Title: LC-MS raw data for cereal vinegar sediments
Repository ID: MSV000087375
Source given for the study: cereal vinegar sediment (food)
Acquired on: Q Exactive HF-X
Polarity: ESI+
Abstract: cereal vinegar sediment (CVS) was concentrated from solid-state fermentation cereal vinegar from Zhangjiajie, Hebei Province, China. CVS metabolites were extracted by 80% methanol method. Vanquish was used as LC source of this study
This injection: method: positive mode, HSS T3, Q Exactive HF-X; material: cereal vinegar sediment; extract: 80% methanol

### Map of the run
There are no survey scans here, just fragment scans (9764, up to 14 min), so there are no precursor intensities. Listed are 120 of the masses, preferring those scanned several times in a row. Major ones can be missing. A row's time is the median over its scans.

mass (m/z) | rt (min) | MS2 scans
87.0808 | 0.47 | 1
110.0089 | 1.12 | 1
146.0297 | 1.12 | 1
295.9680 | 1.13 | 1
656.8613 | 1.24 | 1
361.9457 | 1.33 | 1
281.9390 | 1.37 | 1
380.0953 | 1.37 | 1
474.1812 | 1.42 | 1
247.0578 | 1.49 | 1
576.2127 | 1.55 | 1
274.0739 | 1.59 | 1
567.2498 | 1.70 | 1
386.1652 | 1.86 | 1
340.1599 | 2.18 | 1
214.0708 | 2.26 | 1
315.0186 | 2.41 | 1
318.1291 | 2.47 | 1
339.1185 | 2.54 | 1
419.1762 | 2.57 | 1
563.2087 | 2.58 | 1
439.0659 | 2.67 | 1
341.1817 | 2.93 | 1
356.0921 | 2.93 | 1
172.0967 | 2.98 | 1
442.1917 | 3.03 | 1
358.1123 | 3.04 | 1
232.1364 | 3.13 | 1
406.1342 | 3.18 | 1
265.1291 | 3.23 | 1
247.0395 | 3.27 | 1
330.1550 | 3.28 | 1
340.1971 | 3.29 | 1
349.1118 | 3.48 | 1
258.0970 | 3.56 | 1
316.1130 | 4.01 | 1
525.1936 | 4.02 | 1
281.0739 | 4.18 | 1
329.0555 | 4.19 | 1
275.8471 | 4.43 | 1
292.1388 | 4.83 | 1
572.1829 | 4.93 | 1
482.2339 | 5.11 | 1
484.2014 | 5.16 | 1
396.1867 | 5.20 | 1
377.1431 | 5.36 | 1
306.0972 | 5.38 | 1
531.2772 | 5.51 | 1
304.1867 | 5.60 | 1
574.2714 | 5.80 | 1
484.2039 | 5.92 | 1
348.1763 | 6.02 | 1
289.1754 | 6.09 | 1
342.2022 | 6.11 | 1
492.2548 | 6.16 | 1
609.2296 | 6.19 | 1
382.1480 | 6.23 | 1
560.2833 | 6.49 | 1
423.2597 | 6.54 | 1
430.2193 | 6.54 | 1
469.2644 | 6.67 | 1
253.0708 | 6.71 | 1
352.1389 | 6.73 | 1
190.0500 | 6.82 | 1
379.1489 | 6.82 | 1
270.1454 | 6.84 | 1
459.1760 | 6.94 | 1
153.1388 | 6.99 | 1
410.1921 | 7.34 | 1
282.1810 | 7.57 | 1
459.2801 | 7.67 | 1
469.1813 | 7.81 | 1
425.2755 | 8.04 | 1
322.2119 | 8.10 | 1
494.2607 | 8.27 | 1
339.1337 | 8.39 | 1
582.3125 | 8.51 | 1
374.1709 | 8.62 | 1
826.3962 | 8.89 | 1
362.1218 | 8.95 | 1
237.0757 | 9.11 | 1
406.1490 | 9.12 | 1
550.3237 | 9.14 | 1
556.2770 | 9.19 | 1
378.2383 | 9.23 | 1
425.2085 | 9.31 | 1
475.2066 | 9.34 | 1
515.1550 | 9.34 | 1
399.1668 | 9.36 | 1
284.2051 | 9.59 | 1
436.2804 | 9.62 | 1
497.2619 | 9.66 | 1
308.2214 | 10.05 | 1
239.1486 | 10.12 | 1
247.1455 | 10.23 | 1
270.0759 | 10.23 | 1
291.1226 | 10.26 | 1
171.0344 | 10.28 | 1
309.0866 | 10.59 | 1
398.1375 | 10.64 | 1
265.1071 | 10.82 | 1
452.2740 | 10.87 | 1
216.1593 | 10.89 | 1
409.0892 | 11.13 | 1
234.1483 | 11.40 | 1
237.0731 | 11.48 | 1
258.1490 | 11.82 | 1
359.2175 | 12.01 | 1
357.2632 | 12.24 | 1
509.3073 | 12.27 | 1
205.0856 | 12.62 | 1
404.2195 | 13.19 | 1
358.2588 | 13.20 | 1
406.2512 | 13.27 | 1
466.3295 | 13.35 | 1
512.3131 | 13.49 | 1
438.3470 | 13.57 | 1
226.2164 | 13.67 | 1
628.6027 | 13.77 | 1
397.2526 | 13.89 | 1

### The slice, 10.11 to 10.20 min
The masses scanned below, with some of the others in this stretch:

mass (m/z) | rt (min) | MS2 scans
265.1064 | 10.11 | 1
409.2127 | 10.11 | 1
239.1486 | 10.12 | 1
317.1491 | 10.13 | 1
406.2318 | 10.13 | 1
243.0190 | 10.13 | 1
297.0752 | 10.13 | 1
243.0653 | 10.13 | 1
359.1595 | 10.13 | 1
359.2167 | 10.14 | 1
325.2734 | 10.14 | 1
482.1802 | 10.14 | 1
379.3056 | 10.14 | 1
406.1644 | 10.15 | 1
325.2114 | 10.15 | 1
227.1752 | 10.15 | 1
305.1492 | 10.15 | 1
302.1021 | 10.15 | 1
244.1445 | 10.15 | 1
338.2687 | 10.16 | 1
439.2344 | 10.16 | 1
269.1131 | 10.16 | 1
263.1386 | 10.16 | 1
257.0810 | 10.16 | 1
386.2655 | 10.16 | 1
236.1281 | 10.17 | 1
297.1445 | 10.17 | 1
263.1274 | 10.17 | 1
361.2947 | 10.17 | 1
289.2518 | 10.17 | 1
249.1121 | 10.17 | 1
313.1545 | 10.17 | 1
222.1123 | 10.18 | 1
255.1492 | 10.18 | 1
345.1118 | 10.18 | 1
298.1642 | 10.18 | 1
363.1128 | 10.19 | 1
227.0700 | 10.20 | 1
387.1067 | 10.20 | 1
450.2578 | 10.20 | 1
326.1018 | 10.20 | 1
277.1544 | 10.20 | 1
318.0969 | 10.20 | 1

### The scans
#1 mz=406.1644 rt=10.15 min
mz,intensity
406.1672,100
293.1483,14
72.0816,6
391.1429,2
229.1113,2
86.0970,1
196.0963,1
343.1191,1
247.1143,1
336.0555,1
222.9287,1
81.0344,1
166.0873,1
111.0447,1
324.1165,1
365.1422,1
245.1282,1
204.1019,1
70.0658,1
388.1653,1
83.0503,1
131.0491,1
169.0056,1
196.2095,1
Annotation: Low-mass fragments fit 166.0873 C9H12NO2+, 111.0447 C6H7O2+, 86.0970 C5H12N+, 81.0344 C5H5O+, 72.0816 C4H10N+. Formula: undetermined. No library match.

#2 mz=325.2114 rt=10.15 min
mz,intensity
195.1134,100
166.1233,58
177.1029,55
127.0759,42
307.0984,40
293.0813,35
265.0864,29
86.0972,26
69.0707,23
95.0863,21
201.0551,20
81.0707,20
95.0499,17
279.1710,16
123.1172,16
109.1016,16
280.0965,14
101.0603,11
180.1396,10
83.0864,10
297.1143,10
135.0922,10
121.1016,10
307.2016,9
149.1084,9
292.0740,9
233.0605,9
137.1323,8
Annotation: Mass differences fit C2H6O to 279.1710. Candidate ion formulas, none certain: C17H29N2O4+, score 0.83. If right, neutral C17H28N2O4, [M+H]+. Under C17H29N2O4+: assigned ions: 195.1134 C10H15N2O2+, 166.1233 C10H16NO+. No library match.

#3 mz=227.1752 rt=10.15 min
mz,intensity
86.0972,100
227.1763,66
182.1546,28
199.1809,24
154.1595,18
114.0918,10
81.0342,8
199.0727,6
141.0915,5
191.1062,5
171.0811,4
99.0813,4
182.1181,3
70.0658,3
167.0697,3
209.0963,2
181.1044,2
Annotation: Ion formula C12H23N2O2+; adduct and structure open. Class: Carboxylic acids and derivatives.

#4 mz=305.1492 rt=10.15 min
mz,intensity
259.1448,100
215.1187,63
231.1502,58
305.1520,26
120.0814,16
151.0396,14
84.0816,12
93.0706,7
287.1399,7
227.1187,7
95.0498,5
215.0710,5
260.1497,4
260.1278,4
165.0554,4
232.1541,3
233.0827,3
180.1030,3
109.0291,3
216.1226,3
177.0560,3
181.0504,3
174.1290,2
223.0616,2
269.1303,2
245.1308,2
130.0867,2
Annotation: Ion formula C16H21N2O4+; adduct and structure open.

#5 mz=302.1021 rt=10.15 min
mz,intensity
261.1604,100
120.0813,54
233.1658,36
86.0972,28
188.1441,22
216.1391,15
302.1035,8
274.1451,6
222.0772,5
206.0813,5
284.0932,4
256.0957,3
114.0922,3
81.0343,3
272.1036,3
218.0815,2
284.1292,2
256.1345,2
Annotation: Fragments: 222.0772 C11H12NO4+, 120.0813 C8H10N+. Tentative composition C16H16NO5+. Much of the strong signal is not assigned to this ion.

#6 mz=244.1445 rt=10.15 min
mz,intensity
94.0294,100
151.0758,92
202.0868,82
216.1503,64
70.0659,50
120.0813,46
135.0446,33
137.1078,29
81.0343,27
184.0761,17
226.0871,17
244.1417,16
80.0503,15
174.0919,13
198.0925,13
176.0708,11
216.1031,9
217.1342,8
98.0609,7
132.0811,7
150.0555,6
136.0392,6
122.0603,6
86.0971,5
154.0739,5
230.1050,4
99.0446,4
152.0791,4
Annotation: Mass differences fit CO to 216.1503. Low-mass fragments fit 137.1078 C8H13N2+, 120.0813 C8H10N+, 94.0294 C5H4NO+, 81.0343 C5H5O+, 70.0659 C4H8N+. Commonly read as 120.0813 (phenylalanine immonium), 70.0659 (proline immonium), though other structures fit. Formula: undetermined. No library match.

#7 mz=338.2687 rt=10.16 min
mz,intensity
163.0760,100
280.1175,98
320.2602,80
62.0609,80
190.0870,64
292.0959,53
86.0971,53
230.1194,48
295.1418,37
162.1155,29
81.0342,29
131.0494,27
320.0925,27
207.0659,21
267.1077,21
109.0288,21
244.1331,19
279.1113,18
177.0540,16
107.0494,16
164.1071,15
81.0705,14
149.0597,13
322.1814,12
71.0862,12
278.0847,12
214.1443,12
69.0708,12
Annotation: Ion formula C20H36NO3+; adduct and structure open.

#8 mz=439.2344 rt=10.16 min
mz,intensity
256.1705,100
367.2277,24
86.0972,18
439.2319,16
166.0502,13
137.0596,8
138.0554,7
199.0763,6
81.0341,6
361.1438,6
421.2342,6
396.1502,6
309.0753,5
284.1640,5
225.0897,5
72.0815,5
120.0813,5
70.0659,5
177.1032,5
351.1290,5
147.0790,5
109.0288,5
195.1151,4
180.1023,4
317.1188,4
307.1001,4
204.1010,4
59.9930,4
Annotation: Low-mass fragments fit 138.0554 C7H8NO2+, 86.0972 C5H12N+, 81.0341 C5H5O+. Commonly read as 86.0972 (leucine or isoleucine immonium), though other structures fit. Formula: undetermined. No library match.

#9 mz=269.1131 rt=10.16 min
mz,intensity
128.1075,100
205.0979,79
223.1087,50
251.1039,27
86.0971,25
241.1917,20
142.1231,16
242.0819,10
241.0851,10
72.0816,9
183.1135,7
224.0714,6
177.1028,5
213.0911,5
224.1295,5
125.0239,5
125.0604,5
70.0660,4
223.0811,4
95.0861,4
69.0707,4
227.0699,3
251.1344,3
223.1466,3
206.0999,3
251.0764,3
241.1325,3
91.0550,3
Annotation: Fragments: 223.1087 C11H15N2O3+, 205.0979 C11H13N2O2+, 128.1075 C7H14NO+. Ion formula C12H17N2O5+; adduct and structure open.

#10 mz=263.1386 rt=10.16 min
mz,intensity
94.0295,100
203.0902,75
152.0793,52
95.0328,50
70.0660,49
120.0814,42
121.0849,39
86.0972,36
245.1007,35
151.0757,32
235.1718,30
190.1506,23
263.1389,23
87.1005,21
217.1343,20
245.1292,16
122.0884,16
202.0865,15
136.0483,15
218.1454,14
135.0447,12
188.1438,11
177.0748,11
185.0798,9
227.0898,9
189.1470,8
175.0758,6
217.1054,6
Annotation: Mass differences fit H2O to 245.1292, CH2O2 to 217.1343. Fragment formulas: 120.0814 C8H10N+, 94.0295 C5H4NO+, 86.0972 C5H12N+, 70.0660 C4H8N+. Tentative composition C14H19N2O3+.

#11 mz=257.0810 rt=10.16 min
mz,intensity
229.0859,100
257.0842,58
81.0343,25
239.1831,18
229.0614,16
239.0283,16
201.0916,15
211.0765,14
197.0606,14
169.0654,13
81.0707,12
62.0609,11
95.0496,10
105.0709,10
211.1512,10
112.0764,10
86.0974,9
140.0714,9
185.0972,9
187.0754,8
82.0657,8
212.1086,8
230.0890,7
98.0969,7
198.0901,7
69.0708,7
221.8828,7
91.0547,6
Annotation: Mass differences fit CH2O2 to 211.0765, C2H4O2 to 197.0606. Low-mass fragments fit 105.0709 C8H9+, 95.0496 C6H7O+, 81.0707 C6H9+, 81.0343 C5H5O+, 62.0609 C2H8NO+. Formula: undetermined. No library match.

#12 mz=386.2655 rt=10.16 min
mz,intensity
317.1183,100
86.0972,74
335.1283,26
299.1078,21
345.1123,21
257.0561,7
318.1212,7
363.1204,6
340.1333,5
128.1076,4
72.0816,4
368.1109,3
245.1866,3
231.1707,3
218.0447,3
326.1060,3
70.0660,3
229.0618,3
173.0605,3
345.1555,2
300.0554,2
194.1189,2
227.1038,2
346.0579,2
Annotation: C19H36N3O5+; most likely C19H35N3O5 as [M+H]+. No structure assigned. Much of the strong signal is not assigned to this ion.

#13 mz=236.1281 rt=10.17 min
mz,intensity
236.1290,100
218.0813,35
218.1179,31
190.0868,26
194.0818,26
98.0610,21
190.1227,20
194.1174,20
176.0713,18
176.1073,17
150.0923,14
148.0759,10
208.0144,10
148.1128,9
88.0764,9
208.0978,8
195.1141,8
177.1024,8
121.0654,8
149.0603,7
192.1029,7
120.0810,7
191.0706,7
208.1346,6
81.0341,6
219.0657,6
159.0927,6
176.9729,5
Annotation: Mass differences fit H2O to 218.1179, C3H6 to 194.0818, CH2O2 to 190.1227, C2H6O to 190.0868. Fragment formulas: 218.1179 C13H16NO2+, 194.0818 C10H12NO3+, 190.0868 C11H12NO2+. C13H18NO3+; most likely C13H17NO3 as [M+H]+. No structure assigned.

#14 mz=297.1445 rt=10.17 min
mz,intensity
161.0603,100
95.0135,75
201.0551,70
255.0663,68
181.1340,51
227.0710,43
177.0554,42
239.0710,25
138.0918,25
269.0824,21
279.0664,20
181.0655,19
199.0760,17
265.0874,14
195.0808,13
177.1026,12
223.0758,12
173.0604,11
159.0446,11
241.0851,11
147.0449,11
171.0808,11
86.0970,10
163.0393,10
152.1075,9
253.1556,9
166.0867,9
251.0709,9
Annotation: Low-mass fragments fit 152.1075 C9H14NO+, 138.0918 C8H12NO+, 95.0135 C5H3O2+, 86.0970 C5H12N+. Candidate ion formulas, none certain: C14H21N2O5+, score 0.80. If right, neutral C14H20N2O5, [M+H]+. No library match.

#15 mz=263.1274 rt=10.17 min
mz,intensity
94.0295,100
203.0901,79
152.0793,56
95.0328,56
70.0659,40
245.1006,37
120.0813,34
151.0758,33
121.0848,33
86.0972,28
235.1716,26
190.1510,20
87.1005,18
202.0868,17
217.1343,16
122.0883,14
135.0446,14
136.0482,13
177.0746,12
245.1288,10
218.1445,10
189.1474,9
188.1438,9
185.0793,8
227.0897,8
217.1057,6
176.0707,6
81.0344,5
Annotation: Low-mass fragments fit 120.0813 C8H10N+, 86.0972 C5H12N+, 70.0659 C4H8N+. Commonly read as 120.0813 (phenylalanine immonium), 86.0972 (leucine or isoleucine immonium), 70.0659 (proline immonium), though other structures fit. Formula: undetermined. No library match.

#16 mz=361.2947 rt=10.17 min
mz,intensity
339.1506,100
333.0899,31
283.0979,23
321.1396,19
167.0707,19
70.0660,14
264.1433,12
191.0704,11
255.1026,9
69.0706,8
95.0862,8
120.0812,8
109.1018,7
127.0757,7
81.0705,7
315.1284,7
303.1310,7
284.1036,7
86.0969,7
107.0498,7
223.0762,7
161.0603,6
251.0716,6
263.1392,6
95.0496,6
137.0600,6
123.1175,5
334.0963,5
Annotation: Low-mass fragments fit 120.0812 C8H10N+, 109.1018 C8H13+, 95.0862 C7H11+, 70.0660 C4H8N+, 69.0706 C5H9+. Formula: undetermined. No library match.

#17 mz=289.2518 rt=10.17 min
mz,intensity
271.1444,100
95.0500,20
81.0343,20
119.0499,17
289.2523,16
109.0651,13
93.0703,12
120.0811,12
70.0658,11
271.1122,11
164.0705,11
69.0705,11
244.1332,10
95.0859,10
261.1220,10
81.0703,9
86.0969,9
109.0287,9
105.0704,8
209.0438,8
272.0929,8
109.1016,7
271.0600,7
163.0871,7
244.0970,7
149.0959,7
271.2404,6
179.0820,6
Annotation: Low-mass fragments fit 109.0651 C7H9O+, 95.0500 C6H7O+, 93.0703 C7H9+, 81.0343 C5H5O+, 70.0658 C4H8N+. Formula: undetermined. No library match.

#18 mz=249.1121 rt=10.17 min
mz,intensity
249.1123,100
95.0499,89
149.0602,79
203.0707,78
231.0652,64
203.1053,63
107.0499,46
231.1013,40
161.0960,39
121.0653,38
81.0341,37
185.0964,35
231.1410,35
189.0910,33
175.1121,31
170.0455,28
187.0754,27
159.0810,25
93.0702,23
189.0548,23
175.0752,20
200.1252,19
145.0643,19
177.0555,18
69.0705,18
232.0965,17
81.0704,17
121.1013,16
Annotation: Mass differences fit C2H6O to 203.0707, C2H4O2 to 189.0910, CH2O2 + H2O to 185.0964, C2H2O3 to 175.1121. Low-mass fragments fit 121.0653 C8H9O+, 107.0499 C7H7O+, 95.0499 C6H7O+, 93.0702 C7H9+, 81.0341 C5H5O+. Formula: undetermined. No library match.

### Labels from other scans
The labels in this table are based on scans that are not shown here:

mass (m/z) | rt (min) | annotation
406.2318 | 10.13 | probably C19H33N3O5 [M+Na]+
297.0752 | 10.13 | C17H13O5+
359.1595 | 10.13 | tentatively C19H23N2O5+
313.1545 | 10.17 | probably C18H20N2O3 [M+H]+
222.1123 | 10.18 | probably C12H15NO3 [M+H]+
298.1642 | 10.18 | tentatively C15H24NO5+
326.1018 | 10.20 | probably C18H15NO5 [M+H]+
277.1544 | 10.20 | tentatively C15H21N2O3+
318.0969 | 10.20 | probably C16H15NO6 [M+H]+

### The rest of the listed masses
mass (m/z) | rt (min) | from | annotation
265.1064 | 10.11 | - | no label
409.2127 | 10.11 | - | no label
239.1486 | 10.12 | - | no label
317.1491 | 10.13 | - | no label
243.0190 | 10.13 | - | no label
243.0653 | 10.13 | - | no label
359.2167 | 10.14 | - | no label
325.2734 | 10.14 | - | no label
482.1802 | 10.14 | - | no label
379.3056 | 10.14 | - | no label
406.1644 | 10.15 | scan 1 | no label
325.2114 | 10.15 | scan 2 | no label
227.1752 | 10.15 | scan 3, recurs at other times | C12H23N2O2+ (perhaps background, or a peak's tail)
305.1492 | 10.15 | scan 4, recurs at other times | C16H21N2O4+ (perhaps background, or a peak's tail)
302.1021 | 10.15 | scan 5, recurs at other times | tentatively C16H16NO5+ (the spectrum may be mixed) (perhaps background, or a peak's tail)
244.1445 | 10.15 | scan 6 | no label
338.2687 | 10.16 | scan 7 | C20H36NO3+
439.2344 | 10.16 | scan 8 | no label
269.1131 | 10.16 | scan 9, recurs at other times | C12H17N2O5+ (perhaps background, or a peak's tail)
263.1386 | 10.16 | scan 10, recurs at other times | tentatively C14H19N2O3+ (perhaps background, or a peak's tail)
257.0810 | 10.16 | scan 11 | no label
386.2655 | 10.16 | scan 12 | probably C19H35N3O5 [M+H]+ (the spectrum may be mixed)
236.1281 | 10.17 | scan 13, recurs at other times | probably C13H17NO3 [M+H]+ (perhaps background, or a peak's tail)
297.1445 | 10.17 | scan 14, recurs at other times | no label (perhaps background, or a peak's tail)
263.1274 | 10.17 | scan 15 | no label
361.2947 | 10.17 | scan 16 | no label
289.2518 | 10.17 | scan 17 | no label
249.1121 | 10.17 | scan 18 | no label
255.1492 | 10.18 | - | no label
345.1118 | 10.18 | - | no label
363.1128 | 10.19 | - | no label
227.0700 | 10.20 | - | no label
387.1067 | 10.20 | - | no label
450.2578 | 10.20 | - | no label